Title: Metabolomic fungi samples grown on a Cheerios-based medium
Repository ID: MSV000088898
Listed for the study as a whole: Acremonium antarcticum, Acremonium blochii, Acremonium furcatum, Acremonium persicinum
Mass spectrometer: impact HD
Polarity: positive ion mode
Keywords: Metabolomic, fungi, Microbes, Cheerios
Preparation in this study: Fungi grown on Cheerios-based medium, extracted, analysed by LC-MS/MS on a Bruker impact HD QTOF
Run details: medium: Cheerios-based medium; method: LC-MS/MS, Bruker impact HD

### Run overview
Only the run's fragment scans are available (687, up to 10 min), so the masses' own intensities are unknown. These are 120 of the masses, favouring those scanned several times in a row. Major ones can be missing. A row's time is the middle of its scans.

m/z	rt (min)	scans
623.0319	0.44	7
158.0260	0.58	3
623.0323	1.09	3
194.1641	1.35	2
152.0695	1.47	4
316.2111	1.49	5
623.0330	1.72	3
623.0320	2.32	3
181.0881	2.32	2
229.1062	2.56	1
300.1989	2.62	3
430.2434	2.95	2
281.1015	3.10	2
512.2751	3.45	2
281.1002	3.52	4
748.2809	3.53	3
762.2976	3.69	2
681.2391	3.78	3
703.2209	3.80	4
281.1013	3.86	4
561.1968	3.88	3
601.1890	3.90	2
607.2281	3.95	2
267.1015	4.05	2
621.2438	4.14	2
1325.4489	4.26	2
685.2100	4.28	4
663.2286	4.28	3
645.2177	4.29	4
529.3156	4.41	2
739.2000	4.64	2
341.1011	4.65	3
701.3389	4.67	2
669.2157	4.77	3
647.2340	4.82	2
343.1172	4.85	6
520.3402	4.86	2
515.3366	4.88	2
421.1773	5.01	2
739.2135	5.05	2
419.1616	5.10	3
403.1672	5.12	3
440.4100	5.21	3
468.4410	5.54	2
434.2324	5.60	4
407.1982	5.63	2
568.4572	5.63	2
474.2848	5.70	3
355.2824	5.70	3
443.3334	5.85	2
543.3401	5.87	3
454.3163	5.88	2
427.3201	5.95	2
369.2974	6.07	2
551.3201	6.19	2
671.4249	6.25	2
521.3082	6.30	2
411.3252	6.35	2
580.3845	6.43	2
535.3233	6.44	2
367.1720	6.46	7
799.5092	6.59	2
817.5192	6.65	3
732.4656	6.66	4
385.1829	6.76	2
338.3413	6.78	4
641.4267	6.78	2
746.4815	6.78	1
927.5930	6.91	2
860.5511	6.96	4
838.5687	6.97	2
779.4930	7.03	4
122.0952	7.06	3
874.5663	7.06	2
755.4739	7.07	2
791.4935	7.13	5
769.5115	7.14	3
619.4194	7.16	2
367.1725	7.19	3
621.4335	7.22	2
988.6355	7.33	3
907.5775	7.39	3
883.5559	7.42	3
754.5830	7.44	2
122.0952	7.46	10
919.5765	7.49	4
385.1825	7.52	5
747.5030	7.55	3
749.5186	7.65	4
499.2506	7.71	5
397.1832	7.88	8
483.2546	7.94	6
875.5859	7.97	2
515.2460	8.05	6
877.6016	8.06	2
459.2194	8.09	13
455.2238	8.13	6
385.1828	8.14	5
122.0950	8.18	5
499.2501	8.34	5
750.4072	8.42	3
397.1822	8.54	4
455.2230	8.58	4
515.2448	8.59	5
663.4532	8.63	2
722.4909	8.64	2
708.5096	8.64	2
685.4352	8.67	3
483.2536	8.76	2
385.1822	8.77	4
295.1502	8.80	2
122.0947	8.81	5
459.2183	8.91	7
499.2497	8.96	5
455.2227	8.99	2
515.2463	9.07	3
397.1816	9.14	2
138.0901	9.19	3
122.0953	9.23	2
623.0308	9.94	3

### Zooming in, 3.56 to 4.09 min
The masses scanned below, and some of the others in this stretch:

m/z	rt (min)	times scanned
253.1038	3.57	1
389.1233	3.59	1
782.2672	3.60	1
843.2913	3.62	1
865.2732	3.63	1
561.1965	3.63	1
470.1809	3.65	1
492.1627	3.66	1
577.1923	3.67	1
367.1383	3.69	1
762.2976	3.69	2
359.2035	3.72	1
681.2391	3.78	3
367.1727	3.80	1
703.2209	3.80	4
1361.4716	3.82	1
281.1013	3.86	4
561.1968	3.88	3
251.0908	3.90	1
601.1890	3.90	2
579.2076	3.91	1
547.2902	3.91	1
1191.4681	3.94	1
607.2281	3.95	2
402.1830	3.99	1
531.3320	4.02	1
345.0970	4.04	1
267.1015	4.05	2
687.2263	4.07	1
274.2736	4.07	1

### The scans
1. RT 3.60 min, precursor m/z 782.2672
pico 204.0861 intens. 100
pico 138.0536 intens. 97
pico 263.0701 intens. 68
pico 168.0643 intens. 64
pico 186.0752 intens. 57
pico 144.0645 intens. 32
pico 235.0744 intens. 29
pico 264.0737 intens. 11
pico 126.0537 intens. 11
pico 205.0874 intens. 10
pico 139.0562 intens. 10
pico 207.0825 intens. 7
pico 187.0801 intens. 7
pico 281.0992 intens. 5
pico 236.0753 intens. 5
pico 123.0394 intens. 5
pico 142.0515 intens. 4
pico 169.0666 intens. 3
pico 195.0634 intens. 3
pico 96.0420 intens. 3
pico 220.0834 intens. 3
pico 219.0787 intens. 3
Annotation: Small ions: 168.0643 C8H10NO3+, 144.0645 C6H10NO3+.

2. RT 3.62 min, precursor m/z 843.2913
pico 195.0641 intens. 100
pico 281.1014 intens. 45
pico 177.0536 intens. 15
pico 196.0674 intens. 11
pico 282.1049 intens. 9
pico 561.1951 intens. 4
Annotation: Best ion formula, uncertain: C38H51O21+.
Fragment ions:
177.0536 C10H9O3+
195.0641 C10H11O4+
561.1951 C28H33O12+

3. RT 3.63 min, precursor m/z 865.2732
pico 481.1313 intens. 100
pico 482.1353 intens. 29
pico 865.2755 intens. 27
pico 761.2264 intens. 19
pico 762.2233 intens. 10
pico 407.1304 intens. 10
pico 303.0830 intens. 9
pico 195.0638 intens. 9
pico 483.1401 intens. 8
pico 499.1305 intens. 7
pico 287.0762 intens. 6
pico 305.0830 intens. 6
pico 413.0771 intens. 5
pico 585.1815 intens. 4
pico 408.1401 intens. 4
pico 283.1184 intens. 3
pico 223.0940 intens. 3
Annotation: Best ion formula, uncertain: C38H50NaO21+.
Fragment ions:
195.0638 C10H11O4+
407.1304 C20H23O9+
481.1313 C22H25O12+
585.1815 C19H37O20+
761.2264 C36H41O18+
865.2755 precursor

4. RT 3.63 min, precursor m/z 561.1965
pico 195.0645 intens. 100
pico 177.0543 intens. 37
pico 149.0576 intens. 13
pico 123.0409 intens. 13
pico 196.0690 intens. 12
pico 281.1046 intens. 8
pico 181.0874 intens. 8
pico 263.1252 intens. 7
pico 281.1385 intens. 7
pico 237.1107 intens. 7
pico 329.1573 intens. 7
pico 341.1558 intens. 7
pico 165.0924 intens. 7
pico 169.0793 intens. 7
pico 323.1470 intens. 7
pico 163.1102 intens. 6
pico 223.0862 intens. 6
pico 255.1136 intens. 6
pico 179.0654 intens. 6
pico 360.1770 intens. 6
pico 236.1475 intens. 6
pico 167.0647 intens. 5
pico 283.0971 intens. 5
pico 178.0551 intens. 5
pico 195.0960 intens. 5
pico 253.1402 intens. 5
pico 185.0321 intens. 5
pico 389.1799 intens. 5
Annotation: Best ion formula, uncertain: C28H33O12+. This scan alone may not settle the call.
Fragment ions:
149.0576 C9H9O2+
163.1102 C11H15O+
195.0645 C10H11O4+
237.1107 C13H17O4+
255.1136 C20H15+
263.1252 C15H19O4+
323.1470 C17H23O6+
329.1573 C16H25O7+
341.1558 C17H25O7+

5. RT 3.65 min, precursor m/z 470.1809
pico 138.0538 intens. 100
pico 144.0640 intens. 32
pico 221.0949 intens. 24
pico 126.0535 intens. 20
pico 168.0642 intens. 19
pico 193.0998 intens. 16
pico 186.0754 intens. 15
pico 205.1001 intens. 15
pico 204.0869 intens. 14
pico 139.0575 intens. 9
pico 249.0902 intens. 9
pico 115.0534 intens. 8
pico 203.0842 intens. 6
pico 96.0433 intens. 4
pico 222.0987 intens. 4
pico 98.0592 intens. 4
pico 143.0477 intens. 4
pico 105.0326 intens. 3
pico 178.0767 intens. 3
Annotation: Small ions: 168.0642 C8H10NO3+, 144.0640 C6H10NO3+, 138.0538 C7H8NO2+, 115.0534 C9H7+.

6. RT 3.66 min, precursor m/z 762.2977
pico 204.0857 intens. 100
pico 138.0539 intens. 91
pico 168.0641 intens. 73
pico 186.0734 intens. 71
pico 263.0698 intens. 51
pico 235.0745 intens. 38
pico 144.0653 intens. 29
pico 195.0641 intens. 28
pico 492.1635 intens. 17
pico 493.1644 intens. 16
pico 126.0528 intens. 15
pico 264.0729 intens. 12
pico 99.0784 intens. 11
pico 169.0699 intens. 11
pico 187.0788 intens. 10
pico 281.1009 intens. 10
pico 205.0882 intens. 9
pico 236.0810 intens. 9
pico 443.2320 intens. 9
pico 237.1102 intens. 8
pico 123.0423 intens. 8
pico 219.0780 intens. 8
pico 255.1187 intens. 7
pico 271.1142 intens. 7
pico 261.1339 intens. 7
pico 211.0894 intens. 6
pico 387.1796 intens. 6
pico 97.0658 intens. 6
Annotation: Small ions: 138.0539 C7H8NO2+.

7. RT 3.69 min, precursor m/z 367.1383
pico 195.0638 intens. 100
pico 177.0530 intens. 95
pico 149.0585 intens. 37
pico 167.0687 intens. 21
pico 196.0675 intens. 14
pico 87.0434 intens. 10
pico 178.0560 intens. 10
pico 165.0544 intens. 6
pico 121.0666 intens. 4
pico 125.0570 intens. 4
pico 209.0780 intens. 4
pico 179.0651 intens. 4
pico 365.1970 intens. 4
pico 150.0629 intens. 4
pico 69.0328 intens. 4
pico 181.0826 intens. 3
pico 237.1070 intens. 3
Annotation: Best ion formula, uncertain: C18H23O8+.
Fragment ions:
87.0434 C4H7O2+
149.0585 C9H9O2+
167.0687 C9H11O3+
177.0530 C10H9O3+
195.0638 C10H11O4+

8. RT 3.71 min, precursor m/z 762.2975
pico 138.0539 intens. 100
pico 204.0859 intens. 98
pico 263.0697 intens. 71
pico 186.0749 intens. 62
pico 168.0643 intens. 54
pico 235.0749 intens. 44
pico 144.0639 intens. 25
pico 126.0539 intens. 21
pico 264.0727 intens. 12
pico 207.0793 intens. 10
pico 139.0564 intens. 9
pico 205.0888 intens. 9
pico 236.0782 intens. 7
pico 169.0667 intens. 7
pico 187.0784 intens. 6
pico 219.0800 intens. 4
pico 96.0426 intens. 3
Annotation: Small ions: 168.0643 C8H10NO3+, 144.0639 C6H10NO3+, 138.0539 C7H8NO2+, 126.0539 C6H8NO2+.

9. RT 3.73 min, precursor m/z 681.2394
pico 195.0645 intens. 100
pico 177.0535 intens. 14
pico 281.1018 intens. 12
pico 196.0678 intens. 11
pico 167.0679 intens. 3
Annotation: Best ion formula, uncertain: C32H41O16+.
Fragment ions:
177.0535 C10H9O3+
195.0645 C10H11O4+

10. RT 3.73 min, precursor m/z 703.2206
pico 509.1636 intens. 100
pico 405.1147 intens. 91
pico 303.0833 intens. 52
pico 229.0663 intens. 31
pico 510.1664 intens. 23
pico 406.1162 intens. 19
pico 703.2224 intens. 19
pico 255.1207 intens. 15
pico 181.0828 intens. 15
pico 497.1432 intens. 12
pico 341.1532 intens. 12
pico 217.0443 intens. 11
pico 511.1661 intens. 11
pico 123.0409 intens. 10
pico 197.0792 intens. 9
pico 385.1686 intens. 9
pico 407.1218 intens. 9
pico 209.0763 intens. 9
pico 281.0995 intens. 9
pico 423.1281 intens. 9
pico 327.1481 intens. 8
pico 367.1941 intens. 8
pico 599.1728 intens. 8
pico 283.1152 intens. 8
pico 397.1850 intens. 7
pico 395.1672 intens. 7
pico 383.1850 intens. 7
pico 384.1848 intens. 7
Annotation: Best ion formula, uncertain: C32H40NaO16+.
Structure candidates for C32H40O16 [M+Na]+, most likely first:
15G256alpha-2, CC(Cc1cc(O)cc(O)c1C(=O)OC(C)CC(=O)O)OC(=O)CC(C)OC(=O)c1c(O)cc(O)cc1CC(C)OC(=O)CC(O)CO: 10%
other: 90%
Fragment ions:
181.0828 C8H14NaO3+
197.0792 C10H13O4+
209.0763 C9H14NaO4+
229.0663 C8H14NaO6+
255.1207 C13H19O5+
281.0995 C14H17O6+
283.1152 C14H19O6+
303.0833 C16H15O6+
341.1532 C15H26NaO7+
367.1941 C16H31O9+
385.1686 C15H29O11+
395.1672 C20H27O8+
405.1147 C20H21O9+
497.1432 C17H30NaO15+
509.1636 C24H29O12+
599.1728 C30H31O13+
703.2224 precursor

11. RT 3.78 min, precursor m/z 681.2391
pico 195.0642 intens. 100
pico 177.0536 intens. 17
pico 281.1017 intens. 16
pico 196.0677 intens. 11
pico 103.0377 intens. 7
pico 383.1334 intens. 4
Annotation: C32H41O16+; most likely C32H40O16 as [M+H]+. No structure assigned.
Structure candidates for C32H40O16 [M+H]+, most likely first:
15G256alpha-2, CC(Cc1cc(O)cc(O)c1C(=O)OC(C)CC(=O)O)OC(=O)CC(C)OC(=O)c1c(O)cc(O)cc1CC(C)OC(=O)CC(O)CO: 14%
other: 86%
Fragment ions:
103.0377 C4H7O3+
177.0536 C10H9O3+
195.0642 C10H11O4+

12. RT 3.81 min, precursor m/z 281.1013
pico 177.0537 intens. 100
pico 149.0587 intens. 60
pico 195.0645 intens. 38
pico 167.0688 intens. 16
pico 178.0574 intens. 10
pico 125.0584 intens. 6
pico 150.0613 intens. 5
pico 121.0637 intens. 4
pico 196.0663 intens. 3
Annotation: Best ion formula, uncertain: C14H17O6+.
Fragment ions:
121.0637 C8H9O+
125.0584 C7H9O2+
149.0587 C9H9O2+
167.0688 C9H11O3+
177.0537 C10H9O3+
195.0645 C10H11O4+ loss of C4H6O2

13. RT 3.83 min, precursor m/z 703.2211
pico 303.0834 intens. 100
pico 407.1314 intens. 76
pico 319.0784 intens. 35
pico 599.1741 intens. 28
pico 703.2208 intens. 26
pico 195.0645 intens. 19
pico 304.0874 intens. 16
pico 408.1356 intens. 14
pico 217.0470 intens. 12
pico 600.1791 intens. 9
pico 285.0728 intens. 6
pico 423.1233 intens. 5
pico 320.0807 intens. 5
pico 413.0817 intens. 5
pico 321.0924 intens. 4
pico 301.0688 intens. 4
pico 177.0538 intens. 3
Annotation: Elutes with scan 11, and together they fit one molecule, C32H40O16, as [M+H]+ there and [M+Na]+ here. So this ion is probably C32H40NaO16+.
Fragment ions:
195.0645 C10H11O4+
217.0470 C12H9O4+
285.0728 C16H13O5+
303.0834 C16H15O6+
319.0784 C16H15O7+
407.1314 C20H23O9+
599.1741 C30H31O13+
703.2208 precursor

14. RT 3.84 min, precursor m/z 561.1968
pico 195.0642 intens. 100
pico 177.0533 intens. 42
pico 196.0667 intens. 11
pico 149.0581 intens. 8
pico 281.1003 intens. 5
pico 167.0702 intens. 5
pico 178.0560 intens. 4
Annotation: Ion formula C28H33O12+; adduct and structure open.
Fragment ions:
149.0581 C9H9O2+
177.0533 C10H9O3+
195.0642 C10H11O4+
281.1003 C14H17O6+

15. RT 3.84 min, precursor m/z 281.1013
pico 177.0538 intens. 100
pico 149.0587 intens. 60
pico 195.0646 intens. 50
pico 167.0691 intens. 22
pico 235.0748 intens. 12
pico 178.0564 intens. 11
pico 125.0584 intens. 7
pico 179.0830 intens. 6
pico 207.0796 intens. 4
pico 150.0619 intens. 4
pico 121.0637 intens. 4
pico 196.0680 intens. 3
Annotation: C14H17O6+; most likely C14H16O6 as [M+H]+. No structure assigned.
Structure candidates for C14H16O6 [M+H]+, most likely first:
Talarodioxadione, CC1Cc2cc(O)cc(O)c2C(=O)OC(C)CC(=O)O1: 32%
C=C(C)C(=O)OC12CC3CC(C1)OC(=O)C(C2)C(=O)O3: 4%
other: 64%
Fragment ions:
121.0637 C8H9O+
125.0584 C7H9O2+
149.0587 C9H9O2+
167.0691 C9H11O3+
177.0538 C10H9O3+
195.0646 C10H11O4+ loss of C4H6O2

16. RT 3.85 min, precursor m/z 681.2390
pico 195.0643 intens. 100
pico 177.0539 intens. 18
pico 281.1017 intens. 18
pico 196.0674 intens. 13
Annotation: Best ion formula, uncertain: C32H41O16+.
Fragment ions:
177.0539 C10H9O3+
195.0643 C10H11O4+

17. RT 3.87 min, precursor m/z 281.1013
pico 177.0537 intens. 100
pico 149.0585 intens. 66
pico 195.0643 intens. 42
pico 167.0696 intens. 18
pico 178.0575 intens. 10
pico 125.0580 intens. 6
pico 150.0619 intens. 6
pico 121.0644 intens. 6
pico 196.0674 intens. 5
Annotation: C14H17O6+; most likely C14H16O6 as [M+H]+. No structure assigned.
Structure candidates for C14H16O6 [M+H]+, most likely first:
Talarodioxadione, CC1Cc2cc(O)cc(O)c2C(=O)OC(C)CC(=O)O1: 32%
C=C(C)C(=O)OC12CC3CC(C1)OC(=O)C(C2)C(=O)O3: 4%
other: 64%
Fragment ions:
121.0644 C8H9O+
125.0580 C7H9O2+
149.0585 C9H9O2+
167.0696 C9H11O3+
177.0537 C10H9O3+
195.0643 C10H11O4+ loss of C4H6O2

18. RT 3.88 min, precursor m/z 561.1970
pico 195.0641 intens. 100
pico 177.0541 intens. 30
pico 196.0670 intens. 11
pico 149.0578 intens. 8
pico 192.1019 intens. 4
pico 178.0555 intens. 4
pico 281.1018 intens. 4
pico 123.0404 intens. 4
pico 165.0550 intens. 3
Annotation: Comes out with scan 15, and together they fit one molecule, C14H16O6, as [M+H]+ there and [2M+H]+ here. So this ion is probably C28H33O12+.
Fragment ions:
149.0578 C9H9O2+
177.0541 C10H9O3+
195.0641 C10H11O4+

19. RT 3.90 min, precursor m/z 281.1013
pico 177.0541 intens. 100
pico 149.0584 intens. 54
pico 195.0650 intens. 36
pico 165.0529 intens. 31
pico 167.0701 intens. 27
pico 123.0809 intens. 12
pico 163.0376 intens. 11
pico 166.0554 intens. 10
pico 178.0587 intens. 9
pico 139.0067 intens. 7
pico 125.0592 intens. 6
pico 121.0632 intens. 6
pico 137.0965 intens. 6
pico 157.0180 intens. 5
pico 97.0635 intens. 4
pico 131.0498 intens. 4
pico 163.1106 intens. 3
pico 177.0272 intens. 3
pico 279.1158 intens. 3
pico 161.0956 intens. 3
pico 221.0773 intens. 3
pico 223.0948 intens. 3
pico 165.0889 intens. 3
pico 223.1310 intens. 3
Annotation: C14H17O6+; most likely C14H16O6 as [M+H]+. No structure assigned.
Structure candidates for C14H16O6 [M+H]+, most likely first:
Talarodioxadione, CC1Cc2cc(O)cc(O)c2C(=O)OC(C)CC(=O)O1: 32%
C=C(C)C(=O)OC12CC3CC(C1)OC(=O)C(C2)C(=O)O3: 4%
other: 64%
Fragment ions:
121.0632 C8H9O+
125.0592 C7H9O2+
149.0584 C9H9O2+
163.0376 C9H7O3+
165.0529 C9H9O3+
177.0541 C10H9O3+

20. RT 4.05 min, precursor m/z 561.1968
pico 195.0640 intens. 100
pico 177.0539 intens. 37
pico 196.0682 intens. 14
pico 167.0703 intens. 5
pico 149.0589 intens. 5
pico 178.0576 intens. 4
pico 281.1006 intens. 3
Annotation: This mass peaks at the same time as that of scan 15, and the two masses fit one molecule, C14H16O6, as [M+H]+ there and [2M+H]+ here. The ion is then C28H33O12+.
Fragment ions:
149.0589 C9H9O2+
177.0539 C10H9O3+
195.0640 C10H11O4+

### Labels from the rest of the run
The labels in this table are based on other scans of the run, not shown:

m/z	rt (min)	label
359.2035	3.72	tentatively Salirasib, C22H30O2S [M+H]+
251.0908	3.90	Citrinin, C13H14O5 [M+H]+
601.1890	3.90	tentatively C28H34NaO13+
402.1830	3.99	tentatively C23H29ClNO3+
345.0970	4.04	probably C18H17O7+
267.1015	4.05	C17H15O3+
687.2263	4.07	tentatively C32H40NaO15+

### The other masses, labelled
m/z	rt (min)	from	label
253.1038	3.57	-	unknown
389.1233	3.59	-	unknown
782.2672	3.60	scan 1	unknown
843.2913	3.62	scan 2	tentatively C38H51O21+
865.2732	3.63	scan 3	tentatively C38H50NaO21+
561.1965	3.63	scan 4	tentatively C28H33O12+
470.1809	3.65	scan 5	unknown
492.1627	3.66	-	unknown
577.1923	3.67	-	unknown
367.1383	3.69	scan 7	tentatively C18H23O8+
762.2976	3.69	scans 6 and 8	unknown
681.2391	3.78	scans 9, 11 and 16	probably C32H40O16 [M+H]+
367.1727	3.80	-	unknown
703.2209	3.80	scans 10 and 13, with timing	probably [M+Na]+ of the molecule that gives 681.2391 (C32H40O16)
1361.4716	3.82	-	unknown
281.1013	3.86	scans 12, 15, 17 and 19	probably C14H16O6 [M+H]+
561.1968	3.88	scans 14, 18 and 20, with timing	probably [2M+H]+ of the molecule that gives 281.1013 (C14H16O6)
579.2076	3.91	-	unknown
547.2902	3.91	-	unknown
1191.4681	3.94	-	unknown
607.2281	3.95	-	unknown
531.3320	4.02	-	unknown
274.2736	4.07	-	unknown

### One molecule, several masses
- At 3.78 min, 2 masses probably come from one molecule, C32H40O16: 681.2391 [M+H]+ and 703.2209 [M+Na]+.
- At 3.86 min, 2 masses probably come from one molecule, C14H16O6: 281.1013 [M+H]+ and 561.1968 [2M+H]+.